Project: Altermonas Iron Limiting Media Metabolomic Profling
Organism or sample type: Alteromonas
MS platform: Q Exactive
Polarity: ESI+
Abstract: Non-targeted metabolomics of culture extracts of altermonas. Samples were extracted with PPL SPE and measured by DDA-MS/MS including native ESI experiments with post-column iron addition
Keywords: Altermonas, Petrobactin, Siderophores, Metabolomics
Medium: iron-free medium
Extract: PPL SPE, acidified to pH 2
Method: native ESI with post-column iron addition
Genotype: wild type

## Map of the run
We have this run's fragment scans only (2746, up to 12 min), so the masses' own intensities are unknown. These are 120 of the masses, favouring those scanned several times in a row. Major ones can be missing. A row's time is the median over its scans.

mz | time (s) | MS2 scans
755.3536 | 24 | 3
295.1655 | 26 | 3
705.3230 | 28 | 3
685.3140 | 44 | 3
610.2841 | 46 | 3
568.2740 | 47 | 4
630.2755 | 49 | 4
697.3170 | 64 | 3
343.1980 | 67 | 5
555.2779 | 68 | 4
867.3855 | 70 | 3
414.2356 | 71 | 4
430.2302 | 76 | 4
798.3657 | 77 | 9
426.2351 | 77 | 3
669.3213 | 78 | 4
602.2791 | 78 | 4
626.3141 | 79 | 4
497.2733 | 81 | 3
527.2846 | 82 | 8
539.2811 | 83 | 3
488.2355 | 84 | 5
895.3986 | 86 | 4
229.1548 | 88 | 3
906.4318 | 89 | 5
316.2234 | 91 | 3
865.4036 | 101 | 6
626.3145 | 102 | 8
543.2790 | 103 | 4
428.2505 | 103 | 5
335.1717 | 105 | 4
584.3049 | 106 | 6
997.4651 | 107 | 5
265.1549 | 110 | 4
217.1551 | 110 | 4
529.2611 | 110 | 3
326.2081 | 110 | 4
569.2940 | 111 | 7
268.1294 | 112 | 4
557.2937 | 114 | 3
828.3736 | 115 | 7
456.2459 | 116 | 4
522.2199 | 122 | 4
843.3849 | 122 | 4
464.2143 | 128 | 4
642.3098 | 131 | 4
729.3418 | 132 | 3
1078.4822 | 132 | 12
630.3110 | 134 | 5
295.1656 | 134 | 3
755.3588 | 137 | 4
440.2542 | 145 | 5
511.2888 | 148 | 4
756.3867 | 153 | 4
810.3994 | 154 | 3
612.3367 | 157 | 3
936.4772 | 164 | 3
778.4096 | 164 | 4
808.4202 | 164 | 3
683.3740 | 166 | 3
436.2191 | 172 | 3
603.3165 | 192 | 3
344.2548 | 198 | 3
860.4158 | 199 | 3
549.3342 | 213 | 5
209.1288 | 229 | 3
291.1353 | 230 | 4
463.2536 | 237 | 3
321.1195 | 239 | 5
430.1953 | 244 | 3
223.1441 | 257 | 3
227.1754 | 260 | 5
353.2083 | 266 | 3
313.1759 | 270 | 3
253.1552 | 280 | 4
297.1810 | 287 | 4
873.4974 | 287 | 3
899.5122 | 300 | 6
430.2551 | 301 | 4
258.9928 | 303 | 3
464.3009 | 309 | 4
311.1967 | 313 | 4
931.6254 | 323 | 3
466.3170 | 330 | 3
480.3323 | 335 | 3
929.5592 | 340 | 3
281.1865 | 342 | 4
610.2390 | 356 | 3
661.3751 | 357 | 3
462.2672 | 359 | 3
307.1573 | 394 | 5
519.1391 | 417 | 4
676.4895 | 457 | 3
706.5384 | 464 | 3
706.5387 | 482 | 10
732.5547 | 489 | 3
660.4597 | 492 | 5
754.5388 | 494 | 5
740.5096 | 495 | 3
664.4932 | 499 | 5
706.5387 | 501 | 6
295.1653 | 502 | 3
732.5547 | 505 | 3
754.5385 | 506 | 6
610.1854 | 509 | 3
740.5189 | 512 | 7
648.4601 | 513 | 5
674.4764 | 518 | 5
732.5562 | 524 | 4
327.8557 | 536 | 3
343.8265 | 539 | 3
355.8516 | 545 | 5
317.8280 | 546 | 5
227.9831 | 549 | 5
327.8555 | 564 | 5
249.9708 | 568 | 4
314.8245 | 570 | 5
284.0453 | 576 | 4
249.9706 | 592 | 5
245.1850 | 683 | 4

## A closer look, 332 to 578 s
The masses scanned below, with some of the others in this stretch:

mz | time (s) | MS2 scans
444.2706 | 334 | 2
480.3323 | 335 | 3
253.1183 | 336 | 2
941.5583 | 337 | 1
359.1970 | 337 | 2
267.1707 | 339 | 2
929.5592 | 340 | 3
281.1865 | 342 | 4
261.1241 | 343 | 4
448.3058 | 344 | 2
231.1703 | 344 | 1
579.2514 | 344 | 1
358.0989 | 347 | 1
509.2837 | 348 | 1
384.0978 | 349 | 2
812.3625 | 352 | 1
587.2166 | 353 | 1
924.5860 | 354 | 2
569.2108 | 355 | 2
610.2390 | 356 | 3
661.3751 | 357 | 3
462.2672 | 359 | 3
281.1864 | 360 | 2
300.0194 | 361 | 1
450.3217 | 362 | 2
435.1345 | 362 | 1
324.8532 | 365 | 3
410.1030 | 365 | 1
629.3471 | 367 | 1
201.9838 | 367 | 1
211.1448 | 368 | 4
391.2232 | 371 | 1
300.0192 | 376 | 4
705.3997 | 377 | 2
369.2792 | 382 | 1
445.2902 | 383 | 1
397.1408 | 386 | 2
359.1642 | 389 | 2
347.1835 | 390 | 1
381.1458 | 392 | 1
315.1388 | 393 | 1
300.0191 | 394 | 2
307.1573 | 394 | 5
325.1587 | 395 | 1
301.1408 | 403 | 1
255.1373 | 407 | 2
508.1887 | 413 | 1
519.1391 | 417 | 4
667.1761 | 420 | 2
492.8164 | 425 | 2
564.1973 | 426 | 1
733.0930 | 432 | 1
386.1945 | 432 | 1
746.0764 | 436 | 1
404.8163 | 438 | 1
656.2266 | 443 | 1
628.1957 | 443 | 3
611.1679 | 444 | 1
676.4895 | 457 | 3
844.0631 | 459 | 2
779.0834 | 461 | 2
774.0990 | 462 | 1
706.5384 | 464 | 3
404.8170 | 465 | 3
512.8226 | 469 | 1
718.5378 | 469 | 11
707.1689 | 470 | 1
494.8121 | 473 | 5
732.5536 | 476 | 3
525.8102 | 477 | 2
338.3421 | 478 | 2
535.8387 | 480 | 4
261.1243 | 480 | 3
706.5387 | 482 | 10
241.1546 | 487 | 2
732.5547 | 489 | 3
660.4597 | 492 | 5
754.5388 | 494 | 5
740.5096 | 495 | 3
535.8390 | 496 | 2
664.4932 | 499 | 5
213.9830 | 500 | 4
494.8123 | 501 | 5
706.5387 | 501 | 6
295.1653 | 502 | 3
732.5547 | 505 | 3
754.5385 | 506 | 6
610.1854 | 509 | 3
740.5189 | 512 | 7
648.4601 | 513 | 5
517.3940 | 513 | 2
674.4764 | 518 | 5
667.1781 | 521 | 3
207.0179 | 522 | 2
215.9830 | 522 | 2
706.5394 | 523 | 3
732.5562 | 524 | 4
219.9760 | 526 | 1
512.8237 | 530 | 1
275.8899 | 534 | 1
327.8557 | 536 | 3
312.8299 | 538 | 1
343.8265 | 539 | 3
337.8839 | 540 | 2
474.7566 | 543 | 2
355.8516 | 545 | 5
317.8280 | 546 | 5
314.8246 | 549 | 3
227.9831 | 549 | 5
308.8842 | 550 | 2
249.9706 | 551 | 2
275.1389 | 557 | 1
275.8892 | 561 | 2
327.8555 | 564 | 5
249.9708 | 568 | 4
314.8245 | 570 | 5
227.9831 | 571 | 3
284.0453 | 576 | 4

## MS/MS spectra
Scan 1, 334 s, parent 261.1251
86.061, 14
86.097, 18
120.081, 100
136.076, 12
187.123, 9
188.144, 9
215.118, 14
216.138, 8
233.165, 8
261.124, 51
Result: Likely cyclo(-L-Phe-D-6-Hyp), O=C1C(Cc2ccccc2)N=C(O)C2(O)CCCN12 or a close isomer (C14H16N2O3, [M+H]+). Likely class: Carboxylic acids and derivatives.
Annotated peaks:
  261.124 precursor
  215.118 C13H15N2O+ (CH2O2 lost)
  187.123 C12H15N2+ (C2H2O3 lost)
  136.076 C8H10NO+
  120.081 C8H10N+
  86.097 C5H12N+
  86.061 C4H8NO+

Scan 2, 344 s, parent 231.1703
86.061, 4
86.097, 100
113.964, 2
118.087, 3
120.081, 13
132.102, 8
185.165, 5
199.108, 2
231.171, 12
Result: Tentatively H-Ile-Val-OH, CCC(C)C(N)C(=O)NC(C(=O)O)C(C)C or a related isomer (C11H22N2O3, [M+H]+).
Annotated peaks:
  231.171 precursor
  185.165 C10H21N2O+ (CH2O2 lost)
  132.102 C6H14NO2+ (C5H9NO lost)
  120.081 C8H10N+
  86.097 C5H12N+
Chance of each structure for C11H22N2O3 [M+H]+:
  H-Ile-Val-OH, CCC(C)C(N)C(=O)NC(C(=O)O)C(C)C: 0.25
  Leucylvaline, CC(C)CC(N)C(=O)NC(C(=O)O)C(C)C: 0.06
  something else: 0.69

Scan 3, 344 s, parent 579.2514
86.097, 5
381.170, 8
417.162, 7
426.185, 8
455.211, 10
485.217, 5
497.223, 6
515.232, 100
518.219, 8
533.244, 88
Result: Neutral losses: CH2O2 to 533.244. Small ions: 86.097 C5H12N+. Candidate ion formulas, none certain: C35H35N2O6+ 0.30. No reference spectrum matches.

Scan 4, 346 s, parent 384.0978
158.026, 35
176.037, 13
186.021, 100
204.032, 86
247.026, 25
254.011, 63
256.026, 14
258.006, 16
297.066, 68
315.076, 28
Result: Probably not a sample metabolite as such: iron adduct ion, FeC15H24N2O6+.

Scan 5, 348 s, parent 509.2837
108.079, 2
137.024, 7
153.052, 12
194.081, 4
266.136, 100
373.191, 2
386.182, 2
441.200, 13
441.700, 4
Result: Candidate ion formulas, none certain: C24H42N2NaO8+ 0.23. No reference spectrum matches.

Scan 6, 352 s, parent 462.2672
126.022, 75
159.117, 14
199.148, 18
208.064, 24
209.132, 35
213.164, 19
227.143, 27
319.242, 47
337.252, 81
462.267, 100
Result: Ion formula probably C26H40NO4S+.
Annotated peaks:
  462.267 precursor
  337.252 C24H33O+
  319.242 C24H31+
  227.143 C16H19O+
  213.164 C16H21+
  209.132 C16H17+
  208.064 C7H14NO4S+
  199.148 C15H19+
  159.117 C12H15+
  126.022 C2H8NO3S+

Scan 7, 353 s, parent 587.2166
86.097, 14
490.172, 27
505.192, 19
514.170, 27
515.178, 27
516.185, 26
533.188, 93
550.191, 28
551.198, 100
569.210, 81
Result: Neutral losses: 2 H2O to 551.198. Small ions: 86.097 C5H12N+. Candidate ion formulas, none certain: C22H36N4NaO13+ 0.16; C36H31N2O6+ 0.10. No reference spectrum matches.

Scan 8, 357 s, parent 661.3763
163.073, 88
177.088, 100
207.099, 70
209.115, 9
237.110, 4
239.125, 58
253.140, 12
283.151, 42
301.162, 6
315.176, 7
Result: No formula scored well. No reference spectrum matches.

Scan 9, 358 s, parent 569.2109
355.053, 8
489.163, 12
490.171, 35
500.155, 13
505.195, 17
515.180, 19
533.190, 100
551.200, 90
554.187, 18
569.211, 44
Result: Neutral losses: H2O to 551.200, 2 H2O to 533.190, 3 H2O to 515.180, CH2O2 + H2O to 505.195. Candidate ion formulas, none certain: C27H34N2NaO10+ 0.56; C24H33N4O12+ 0.11. The first would be C27H34N2O10 as [M+Na]+. Under C27H34N2NaO10+: assigned product ions: 551.200 C27H32N2NaO9+, 505.195 C26H30N2NaO7+, 355.053 C15H12N2NaO7+. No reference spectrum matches.

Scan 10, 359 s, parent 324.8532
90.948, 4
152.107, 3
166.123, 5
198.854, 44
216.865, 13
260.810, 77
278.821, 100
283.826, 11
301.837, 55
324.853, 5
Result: Reads as inorganic or metal-containing ion.

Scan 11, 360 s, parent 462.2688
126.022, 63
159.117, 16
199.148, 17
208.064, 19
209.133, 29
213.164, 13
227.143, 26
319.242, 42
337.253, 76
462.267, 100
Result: Ion formula probably C26H40NO4S+.
Annotated peaks:
  462.267 precursor
  337.253 C24H33O+
  319.242 C24H31+
  227.143 C16H19O+
  213.164 C16H21+
  209.133 C16H17+
  208.064 C7H14NO4S+
  199.148 C15H19+
  159.117 C12H15+
  126.022 C2H8NO3S+

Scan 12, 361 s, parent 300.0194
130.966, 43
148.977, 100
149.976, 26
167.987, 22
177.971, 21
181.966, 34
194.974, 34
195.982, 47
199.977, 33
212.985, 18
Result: Reads as inorganic or metal-containing ion.

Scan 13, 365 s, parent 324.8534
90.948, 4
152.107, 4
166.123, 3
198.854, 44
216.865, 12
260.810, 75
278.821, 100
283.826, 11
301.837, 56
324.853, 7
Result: Reads as inorganic or metal-containing ion.

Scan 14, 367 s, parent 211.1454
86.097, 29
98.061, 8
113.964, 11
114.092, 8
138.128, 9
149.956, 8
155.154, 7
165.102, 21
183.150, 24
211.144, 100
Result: Tentatively Cyclo(proline-leucine), CC(C)CC1NC(=O)C2CCCN2C1=O or a related isomer (C11H18N2O2, [M+H]+).
Annotated peaks:
  211.144 precursor
  183.150 C10H19N2O+ (CO lost)
  165.102 C9H13N2O+ (C2H6O lost)
  155.154 C9H19N2+ (C2O2 lost)
  138.128 C9H16N+ (C2H3NO2 lost)
  114.092 C6H12NO+ (C5H7NO lost)
  98.061 C5H8NO+
  86.097 C5H12N+
Chance of each structure for C11H18N2O2 [M+H]+:
  Cyclo(proline-leucine), CC(C)CC1NC(=O)C2CCCN2C1=O: 0.23
  CCCCC1NC(=O)C2CCCN2C1=O: 0.03
  something else: 0.74

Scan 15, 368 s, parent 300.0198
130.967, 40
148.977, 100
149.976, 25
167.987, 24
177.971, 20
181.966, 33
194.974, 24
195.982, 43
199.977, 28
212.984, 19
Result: Reads as inorganic or metal-containing ion.

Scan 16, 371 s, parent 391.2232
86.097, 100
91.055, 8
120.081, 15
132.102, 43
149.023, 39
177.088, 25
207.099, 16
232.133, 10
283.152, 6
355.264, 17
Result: Small ions: 132.102 C6H14NO2+, 120.081 C8H10N+, 91.055 C7H7+, 86.097 C5H12N+. No formula scored well. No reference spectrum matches.

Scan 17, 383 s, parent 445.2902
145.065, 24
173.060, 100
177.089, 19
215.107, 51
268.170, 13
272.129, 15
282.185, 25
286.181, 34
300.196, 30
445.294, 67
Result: No formula scored well. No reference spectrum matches.

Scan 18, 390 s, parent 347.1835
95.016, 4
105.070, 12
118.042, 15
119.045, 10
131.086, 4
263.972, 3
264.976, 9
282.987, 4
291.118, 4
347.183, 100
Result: Ion formula probably C18H28NaO5+. This ion alone may not settle the call.

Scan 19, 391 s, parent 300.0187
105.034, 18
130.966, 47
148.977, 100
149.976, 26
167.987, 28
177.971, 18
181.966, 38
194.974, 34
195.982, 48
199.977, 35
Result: Reads as inorganic or metal-containing ion.

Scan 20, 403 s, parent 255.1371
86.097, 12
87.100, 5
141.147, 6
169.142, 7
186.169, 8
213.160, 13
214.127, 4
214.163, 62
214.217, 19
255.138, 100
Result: Small ions: 86.097 C5H12N+. No formula scored well. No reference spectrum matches.

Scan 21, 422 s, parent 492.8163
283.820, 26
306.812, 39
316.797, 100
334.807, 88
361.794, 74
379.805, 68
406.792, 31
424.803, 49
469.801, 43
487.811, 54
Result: Reads as inorganic or metal-containing ion.

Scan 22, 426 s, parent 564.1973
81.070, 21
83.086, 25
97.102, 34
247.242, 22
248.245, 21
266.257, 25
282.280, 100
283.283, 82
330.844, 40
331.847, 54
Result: Small ions: 97.102 C7H13+, 83.086 C6H11+, 81.070 C6H9+. No formula scored well. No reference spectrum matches.

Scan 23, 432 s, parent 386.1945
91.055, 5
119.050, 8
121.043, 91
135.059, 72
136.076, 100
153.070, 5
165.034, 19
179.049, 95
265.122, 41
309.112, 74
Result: Small ions: 136.076 C8H10NO+, 91.055 C7H7+. No formula scored well. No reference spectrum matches.

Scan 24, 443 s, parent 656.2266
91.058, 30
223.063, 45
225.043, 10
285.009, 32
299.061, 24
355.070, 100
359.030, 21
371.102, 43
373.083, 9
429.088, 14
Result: Reads as siloxane background ion.

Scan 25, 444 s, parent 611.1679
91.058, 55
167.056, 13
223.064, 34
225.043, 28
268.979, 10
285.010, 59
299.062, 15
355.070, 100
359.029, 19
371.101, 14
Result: Reads as siloxane background ion.

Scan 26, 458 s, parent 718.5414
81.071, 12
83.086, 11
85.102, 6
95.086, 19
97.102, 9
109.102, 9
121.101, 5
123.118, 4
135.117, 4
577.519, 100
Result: Fragments are those of a phosphatidylethanolamine. Mass fits PE 34:1, C39H76NO8P, as [M+H]+.
Annotated peaks:
  577.519 C37H69O4+
  135.117 C10H15+
  123.118 C9H15+
  121.101 C9H13+
  109.102 C8H13+
  97.102 C7H13+
  95.086 C7H11+
  85.102 C6H13+
  83.086 C6H11+
  81.071 C6H9+

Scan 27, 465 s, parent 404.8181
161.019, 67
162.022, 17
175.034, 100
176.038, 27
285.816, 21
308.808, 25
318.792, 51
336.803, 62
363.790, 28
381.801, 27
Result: Reads as inorganic or metal-containing ion. A better scan would help confirm this.

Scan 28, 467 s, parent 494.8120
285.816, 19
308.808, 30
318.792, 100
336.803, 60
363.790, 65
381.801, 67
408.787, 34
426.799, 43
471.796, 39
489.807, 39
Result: Reads as inorganic or metal-containing ion.

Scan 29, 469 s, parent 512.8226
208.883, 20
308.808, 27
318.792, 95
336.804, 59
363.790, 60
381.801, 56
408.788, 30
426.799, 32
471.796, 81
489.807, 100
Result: Reads as inorganic or metal-containing ion.

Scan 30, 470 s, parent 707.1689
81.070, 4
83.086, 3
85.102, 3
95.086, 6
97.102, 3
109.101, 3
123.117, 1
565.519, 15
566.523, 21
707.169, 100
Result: Small ions: 123.117 C9H15+, 109.101 C8H13+, 97.102 C7H13+, 95.086 C7H11+, 85.102 C6H13+, 83.086 C6H11+, 81.070 C6H9+. No formula scored well. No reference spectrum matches.

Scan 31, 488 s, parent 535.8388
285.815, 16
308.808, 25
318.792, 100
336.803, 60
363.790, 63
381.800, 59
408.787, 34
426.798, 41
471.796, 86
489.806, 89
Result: Reads as inorganic or metal-containing ion.

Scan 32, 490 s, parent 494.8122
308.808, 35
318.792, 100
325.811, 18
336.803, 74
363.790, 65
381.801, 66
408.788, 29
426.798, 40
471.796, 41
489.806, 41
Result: Reads as inorganic or metal-containing ion.

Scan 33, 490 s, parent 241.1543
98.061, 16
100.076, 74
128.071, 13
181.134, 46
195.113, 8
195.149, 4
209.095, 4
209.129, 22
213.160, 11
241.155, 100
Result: C12H21N2O3+; most likely C12H20N2O3 as [M+H]+. No structure assigned.
Annotated peaks:
  241.155 precursor
  213.160 C11H21N2O2+ (CO lost)
  209.129 C11H17N2O2+ (CH4O lost)
  195.149 C11H19N2O+ (CH2O2 lost)
  195.113 C10H15N2O2+ (C2H6O lost)
  181.134 C10H17N2O+ (C2H4O2 lost)
  128.071 C6H10NO2+
  100.076 C5H10NO+
  98.061 C5H8NO+
Chance of each structure for C12H20N2O3 [M+H]+:
  Gallaecimonamide B, COC12CCCN1C(=O)C(CC(C)C)NC2=O: 0.21
  Methylcordysinin A, COC1CCC2C(=O)NC(CC(C)C)C(=O)N12: 0.13
  something else: 0.66

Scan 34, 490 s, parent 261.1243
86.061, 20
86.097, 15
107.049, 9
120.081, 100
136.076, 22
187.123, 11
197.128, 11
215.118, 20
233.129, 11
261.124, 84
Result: Likely cyclo(-L-Phe-D-6-Hyp), O=C1C(Cc2ccccc2)N=C(O)C2(O)CCCN12 or a close isomer (C14H16N2O3, [M+H]+).
Annotated peaks:
  261.124 precursor
  233.129 C13H17N2O2+ (CO lost)
  215.118 C13H15N2O+ (CH2O2 lost)
  187.123 C12H15N2+ (C2H2O3 lost)
  136.076 C8H10NO+
  120.081 C8H10N+
  107.049 C7H7O+
  86.097 C5H12N+
  86.061 C4H8NO+

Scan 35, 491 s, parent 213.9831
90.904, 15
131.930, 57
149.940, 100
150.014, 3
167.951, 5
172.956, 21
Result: Reads as inorganic or metal-containing ion.

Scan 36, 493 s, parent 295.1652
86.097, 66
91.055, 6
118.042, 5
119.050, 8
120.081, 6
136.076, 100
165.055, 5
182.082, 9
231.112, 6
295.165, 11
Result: Likely Ile-Tyr, CCC(C)C(N)C(=O)NC(Cc1ccc(O)cc1)C(=O)O or a close isomer (C15H22N2O4, [M+H]+).
Annotated peaks:
  295.165 precursor
  231.112 C13H15N2O2+
  182.082 C9H12NO3+
  165.055 C9H9O3+
  136.076 C8H10NO+
  120.081 C8H10N+
  119.050 C8H7O+
  91.055 C7H7+
  86.097 C5H12N+

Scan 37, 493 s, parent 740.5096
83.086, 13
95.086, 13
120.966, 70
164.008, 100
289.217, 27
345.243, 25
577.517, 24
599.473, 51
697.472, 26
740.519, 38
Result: A weak lead: PE 34:2, C39H74NO8P, [M+Na]+. What was isolated is the M+2 isotope of that ion.

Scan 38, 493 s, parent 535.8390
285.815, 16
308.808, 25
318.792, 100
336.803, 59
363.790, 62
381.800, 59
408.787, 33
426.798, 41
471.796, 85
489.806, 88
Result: Reads as inorganic or metal-containing ion.

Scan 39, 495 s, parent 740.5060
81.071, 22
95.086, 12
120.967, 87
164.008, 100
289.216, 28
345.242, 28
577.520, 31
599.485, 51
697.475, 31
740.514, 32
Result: Neutral losses: C2H8NO4P to 599.485. Small ions: 95.086 C7H11+, 81.071 C6H9+. No formula scored well. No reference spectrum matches.

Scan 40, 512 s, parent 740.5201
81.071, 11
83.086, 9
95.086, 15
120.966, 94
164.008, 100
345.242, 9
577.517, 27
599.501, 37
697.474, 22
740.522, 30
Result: C39H76NNaO8P+; most likely C39H76NO8P as [M+Na]+. No structure assigned.
Annotated peaks:
  740.522 precursor
  599.501 C37H68NaO4+
  345.242 C22H33O3+
  164.008 C2H8NNaO4P+
  95.086 C7H11+
  83.086 C6H11+
  81.071 C6H9+

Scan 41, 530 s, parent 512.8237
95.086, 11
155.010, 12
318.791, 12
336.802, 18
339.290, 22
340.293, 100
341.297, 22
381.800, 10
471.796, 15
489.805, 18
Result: Reads as inorganic or metal-containing ion. A better scan would help confirm this.

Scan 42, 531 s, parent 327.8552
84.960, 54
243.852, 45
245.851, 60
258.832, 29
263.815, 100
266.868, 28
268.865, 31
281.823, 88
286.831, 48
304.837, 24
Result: Reads as inorganic or metal-containing ion.

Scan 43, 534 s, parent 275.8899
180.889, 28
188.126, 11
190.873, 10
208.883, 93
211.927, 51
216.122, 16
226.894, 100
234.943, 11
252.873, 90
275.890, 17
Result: Reads as inorganic or metal-containing ion.

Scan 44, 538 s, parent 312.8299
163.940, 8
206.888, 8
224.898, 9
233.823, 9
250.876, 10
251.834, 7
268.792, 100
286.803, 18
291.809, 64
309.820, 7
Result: Reads as inorganic or metal-containing ion.

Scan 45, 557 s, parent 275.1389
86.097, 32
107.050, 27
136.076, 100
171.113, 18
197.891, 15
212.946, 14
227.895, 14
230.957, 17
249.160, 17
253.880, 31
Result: C15H19N2O3+; most likely C15H18N2O3 as [M+H]+. No structure assigned.
Annotated peaks:
  171.113 C8H15N2O2+
  136.076 C8H10NO+
  107.050 C7H7O+
  86.097 C5H12N+

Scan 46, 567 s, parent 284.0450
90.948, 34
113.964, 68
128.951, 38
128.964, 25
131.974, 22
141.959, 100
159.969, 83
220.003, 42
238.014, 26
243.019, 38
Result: Reads as inorganic or metal-containing ion.

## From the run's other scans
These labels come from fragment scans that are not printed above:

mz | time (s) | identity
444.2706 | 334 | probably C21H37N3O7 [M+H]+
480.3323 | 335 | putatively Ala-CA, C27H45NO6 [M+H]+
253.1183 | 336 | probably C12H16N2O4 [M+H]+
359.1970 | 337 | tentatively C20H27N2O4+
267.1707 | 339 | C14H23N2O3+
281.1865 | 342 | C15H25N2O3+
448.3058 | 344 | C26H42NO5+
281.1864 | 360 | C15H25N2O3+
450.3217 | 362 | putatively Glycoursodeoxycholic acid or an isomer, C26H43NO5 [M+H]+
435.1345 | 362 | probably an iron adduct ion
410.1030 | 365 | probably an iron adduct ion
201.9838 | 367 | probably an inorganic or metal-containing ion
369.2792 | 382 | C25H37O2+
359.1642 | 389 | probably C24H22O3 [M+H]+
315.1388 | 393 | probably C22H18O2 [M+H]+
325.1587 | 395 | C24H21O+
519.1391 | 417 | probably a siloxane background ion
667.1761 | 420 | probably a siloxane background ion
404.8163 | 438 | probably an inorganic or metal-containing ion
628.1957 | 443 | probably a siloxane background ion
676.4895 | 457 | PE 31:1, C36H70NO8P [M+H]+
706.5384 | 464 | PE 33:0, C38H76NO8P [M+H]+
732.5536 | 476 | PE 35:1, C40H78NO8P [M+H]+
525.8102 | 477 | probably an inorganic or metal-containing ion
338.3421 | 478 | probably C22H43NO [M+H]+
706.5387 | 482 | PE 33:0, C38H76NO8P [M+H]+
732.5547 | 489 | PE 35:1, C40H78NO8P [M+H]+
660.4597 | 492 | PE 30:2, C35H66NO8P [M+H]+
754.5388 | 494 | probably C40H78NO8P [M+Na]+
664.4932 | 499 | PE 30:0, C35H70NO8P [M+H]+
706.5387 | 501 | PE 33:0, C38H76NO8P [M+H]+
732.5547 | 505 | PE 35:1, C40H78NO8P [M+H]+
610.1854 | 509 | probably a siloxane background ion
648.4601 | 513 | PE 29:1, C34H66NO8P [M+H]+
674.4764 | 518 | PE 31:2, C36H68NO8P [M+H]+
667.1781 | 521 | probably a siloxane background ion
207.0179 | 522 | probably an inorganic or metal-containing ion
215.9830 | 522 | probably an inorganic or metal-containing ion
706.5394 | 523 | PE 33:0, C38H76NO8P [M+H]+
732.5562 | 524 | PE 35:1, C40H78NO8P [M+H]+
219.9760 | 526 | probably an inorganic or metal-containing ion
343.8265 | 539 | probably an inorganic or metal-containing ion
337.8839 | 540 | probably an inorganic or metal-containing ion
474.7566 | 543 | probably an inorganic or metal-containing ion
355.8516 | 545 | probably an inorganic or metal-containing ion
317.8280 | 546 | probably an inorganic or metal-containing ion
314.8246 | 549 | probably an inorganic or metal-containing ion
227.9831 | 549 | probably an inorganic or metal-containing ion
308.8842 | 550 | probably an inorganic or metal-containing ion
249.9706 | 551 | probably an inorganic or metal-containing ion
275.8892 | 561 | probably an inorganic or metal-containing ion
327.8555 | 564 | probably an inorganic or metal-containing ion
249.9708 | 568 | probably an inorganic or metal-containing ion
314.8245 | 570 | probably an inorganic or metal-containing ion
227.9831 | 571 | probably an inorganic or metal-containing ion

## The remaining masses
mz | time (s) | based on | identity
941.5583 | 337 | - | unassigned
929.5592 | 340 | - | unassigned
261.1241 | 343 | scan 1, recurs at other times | likely cyclo(-L-Phe-D-6-Hyp) or an isomer, C14H16N2O3 [M+H]+ (perhaps background, or a peak's tail)
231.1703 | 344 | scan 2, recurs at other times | tentatively H-Ile-Val-OH or an isomer, C11H22N2O3 [M+H]+ (perhaps background, or a peak's tail)
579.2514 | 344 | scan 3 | unassigned
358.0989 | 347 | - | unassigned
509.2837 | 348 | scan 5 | unassigned
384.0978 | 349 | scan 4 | probably an iron adduct ion
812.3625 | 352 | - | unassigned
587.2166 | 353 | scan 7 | unassigned
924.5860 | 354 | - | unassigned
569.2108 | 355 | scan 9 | unassigned
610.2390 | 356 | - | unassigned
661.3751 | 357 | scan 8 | unassigned
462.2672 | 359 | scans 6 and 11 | tentatively C26H40NO4S+
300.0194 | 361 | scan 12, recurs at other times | probably an inorganic or metal-containing ion (perhaps background, or a peak's tail)
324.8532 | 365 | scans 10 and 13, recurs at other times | probably an inorganic or metal-containing ion (perhaps background, or a peak's tail)
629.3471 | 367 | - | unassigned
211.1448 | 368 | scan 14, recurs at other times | tentatively Cyclo(proline-leucine) or an isomer, C11H18N2O2 [M+H]+ (perhaps background, or a peak's tail)
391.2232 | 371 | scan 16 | unassigned
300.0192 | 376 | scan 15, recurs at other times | probably an inorganic or metal-containing ion (perhaps background, or a peak's tail)
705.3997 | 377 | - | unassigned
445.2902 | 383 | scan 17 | unassigned
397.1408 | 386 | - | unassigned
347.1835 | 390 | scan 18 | tentatively C18H28NaO5+
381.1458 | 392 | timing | probably [M+Na]+ of the molecule that gives 359.1642 (C24H22O3)
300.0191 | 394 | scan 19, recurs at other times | probably an inorganic or metal-containing ion (perhaps background, or a peak's tail)
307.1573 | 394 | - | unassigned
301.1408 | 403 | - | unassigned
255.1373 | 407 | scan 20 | unassigned
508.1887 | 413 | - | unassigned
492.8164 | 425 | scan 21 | probably an inorganic or metal-containing ion
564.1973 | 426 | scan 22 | unassigned
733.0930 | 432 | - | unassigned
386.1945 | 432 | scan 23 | unassigned
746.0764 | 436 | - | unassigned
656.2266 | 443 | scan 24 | probably a siloxane background ion
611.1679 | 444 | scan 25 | probably a siloxane background ion
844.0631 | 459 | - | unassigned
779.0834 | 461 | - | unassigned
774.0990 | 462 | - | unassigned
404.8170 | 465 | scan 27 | probably an inorganic or metal-containing ion
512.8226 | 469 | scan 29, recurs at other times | probably an inorganic or metal-containing ion (perhaps background, or a peak's tail)
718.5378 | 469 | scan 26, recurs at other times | PE 34:1, C39H76NO8P [M+H]+ (perhaps background, or a peak's tail)
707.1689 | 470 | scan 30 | unassigned
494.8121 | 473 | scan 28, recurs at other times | probably an inorganic or metal-containing ion (perhaps background, or a peak's tail)
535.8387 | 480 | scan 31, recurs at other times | probably an inorganic or metal-containing ion (perhaps background, or a peak's tail)
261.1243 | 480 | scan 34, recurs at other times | likely cyclo(-L-Phe-D-6-Hyp) or an isomer, C14H16N2O3 [M+H]+ (perhaps background, or a peak's tail)
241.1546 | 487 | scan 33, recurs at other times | probably C12H20N2O3 [M+H]+ (perhaps background, or a peak's tail)
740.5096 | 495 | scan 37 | perhaps an isotope peak of C39H74NNaO8P+
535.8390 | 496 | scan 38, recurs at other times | probably an inorganic or metal-containing ion (perhaps background, or a peak's tail)
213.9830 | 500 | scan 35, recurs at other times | probably an inorganic or metal-containing ion (perhaps background, or a peak's tail)
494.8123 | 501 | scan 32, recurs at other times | probably an inorganic or metal-containing ion (perhaps background, or a peak's tail)
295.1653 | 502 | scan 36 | likely Ile-Tyr or an isomer, C15H22N2O4 [M+H]+
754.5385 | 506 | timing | probably [M+Na]+ of the molecule that gives 732.5547 (PE 35:1)
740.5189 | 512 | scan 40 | probably C39H76NO8P [M+Na]+
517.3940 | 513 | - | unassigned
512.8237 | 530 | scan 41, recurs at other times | probably an inorganic or metal-containing ion (perhaps background, or a peak's tail)
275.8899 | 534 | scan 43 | probably an inorganic or metal-containing ion
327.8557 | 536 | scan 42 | probably an inorganic or metal-containing ion
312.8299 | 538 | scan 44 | probably an inorganic or metal-containing ion
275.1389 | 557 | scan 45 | probably C15H18N2O3 [M+H]+
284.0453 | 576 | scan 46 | probably an inorganic or metal-containing ion

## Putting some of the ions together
- At 389 s, 2 masses probably come from one molecule, C24H22O3: 359.1642 [M+H]+ and 381.1458 [M+Na]+.
- At 505 s, 2 masses probably come from one molecule, PE 35:1 (C40H78NO8P): 732.5547 [M+H]+ and 754.5385 [M+Na]+.